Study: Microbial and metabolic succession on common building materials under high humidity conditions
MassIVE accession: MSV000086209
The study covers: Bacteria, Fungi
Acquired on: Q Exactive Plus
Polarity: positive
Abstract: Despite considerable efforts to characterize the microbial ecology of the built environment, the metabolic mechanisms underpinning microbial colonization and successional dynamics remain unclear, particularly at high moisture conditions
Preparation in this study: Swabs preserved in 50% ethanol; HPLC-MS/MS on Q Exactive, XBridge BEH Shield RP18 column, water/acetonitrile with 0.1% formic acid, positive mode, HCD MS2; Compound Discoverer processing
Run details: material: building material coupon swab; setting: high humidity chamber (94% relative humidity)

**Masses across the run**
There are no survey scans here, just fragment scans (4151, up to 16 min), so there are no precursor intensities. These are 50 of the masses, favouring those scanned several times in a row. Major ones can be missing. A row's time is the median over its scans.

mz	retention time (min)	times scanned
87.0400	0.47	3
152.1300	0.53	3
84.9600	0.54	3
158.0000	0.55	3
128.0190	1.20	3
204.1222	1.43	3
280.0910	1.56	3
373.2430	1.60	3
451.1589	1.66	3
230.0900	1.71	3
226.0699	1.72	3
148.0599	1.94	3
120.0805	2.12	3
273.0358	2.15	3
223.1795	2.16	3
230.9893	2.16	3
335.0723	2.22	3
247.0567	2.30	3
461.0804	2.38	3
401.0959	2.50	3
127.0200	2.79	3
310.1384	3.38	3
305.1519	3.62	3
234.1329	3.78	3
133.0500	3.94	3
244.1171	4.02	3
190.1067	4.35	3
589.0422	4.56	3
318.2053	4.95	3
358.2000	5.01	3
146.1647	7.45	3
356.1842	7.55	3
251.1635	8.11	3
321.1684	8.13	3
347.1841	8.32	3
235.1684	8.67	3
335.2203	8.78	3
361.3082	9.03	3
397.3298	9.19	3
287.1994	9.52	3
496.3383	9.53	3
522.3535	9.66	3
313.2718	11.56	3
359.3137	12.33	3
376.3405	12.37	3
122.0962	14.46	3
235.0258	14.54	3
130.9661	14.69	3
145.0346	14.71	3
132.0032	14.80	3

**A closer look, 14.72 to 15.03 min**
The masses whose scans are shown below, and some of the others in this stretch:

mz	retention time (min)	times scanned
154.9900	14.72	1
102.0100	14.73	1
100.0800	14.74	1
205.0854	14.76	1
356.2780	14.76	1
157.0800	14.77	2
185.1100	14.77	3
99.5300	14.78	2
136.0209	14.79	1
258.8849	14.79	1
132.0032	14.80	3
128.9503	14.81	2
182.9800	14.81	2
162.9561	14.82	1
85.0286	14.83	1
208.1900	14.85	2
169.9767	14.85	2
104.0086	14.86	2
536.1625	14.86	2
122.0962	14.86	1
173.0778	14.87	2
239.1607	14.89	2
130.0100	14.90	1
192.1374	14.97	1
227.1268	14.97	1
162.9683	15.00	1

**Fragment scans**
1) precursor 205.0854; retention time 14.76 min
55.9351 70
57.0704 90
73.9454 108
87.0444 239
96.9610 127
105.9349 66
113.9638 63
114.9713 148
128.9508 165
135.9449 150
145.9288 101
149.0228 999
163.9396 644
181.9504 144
[M+H-H2O]+ of C12H14O4; a weak lead is Monobutyl phthalate, CCCCOC(=O)c1ccccc1C(=O)O or something close to it. Some main peaks are unassigned, so the spectrum may be mixed.

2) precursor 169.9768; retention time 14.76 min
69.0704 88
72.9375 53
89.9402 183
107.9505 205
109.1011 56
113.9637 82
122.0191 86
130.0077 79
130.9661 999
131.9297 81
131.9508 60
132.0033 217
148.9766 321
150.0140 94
Probably not a sample metabolite as such: iron adduct ion, FeC4H6N2O2+.

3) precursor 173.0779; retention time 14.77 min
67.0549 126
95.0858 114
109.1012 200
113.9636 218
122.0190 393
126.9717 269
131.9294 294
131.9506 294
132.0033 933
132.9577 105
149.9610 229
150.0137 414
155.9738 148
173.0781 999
The ion is C6H14NaO4+. This ion alone may not settle the call. Some main peaks are unassigned, so the spectrum may be mixed.

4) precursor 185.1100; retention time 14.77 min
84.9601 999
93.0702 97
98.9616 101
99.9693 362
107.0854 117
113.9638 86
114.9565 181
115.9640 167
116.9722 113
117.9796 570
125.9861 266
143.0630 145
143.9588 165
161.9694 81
Losses from the precursor: C3H6 to 143.0630. Low-mass fragments fit 107.0854 C8H11+, 93.0702 C7H9+.

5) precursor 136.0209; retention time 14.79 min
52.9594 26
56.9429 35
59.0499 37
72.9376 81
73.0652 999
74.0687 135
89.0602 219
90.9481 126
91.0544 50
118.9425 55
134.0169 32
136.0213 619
Unassigned.

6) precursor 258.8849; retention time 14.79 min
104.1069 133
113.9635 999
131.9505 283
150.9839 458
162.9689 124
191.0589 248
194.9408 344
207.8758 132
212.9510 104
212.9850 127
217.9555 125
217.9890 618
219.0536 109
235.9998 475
Likely inorganic or metal-containing ion.

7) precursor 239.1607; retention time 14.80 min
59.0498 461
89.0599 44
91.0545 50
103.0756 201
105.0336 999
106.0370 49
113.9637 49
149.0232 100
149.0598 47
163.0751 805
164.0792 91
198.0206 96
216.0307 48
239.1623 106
Ion formula probably C12H24NaO3+. This spectrum alone may not be enough to confirm it.

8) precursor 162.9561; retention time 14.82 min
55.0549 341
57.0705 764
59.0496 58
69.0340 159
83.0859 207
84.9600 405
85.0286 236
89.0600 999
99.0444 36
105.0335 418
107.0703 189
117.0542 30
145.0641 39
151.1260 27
Not annotated.

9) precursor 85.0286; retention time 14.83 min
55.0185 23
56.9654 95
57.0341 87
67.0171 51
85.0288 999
Ion C4H5O2+, likely [M+H]+ of C4H4O2; structure open.
Annotated peaks: 85.0288: C4H5O2+ (precursor) | 67.0171: C4H3O+ | 57.0341: C3H5O+ | 55.0185: C3H3O+

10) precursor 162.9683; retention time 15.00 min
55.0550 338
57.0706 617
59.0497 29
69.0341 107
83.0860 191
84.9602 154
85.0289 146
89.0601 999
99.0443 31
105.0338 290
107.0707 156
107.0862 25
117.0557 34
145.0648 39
No annotation.

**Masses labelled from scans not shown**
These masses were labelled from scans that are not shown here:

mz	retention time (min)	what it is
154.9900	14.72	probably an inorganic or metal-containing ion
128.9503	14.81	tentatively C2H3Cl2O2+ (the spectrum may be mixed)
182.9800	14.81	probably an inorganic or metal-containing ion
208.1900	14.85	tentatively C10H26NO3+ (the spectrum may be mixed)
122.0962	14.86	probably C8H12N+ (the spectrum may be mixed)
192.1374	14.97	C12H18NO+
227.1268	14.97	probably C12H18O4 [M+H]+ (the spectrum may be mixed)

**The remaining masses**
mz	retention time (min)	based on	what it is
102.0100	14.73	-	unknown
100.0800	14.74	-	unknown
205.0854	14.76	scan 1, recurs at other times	tentatively Monobutyl phthalate or an isomer, C12H14O4 [M+H-H2O]+ (the spectrum may be mixed), usually a lab contaminant (perhaps background, or a peak's tail)
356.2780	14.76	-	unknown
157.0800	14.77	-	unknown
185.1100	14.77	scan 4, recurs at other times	unknown (perhaps background, or a peak's tail)
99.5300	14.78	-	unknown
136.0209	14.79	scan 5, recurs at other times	unknown (perhaps background, or a peak's tail)
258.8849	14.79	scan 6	probably an inorganic or metal-containing ion
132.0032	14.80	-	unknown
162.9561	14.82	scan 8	unknown
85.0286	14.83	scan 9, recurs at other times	probably C4H4O2 [M+H]+ (perhaps background, or a peak's tail)
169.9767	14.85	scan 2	probably an iron adduct ion
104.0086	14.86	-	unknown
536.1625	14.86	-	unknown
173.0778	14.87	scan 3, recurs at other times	probably C6H14NaO4+ (the spectrum may be mixed) (perhaps background, or a peak's tail)
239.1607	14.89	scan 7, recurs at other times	tentatively C12H24NaO3+ (perhaps background, or a peak's tail)
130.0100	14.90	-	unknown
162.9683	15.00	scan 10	unknown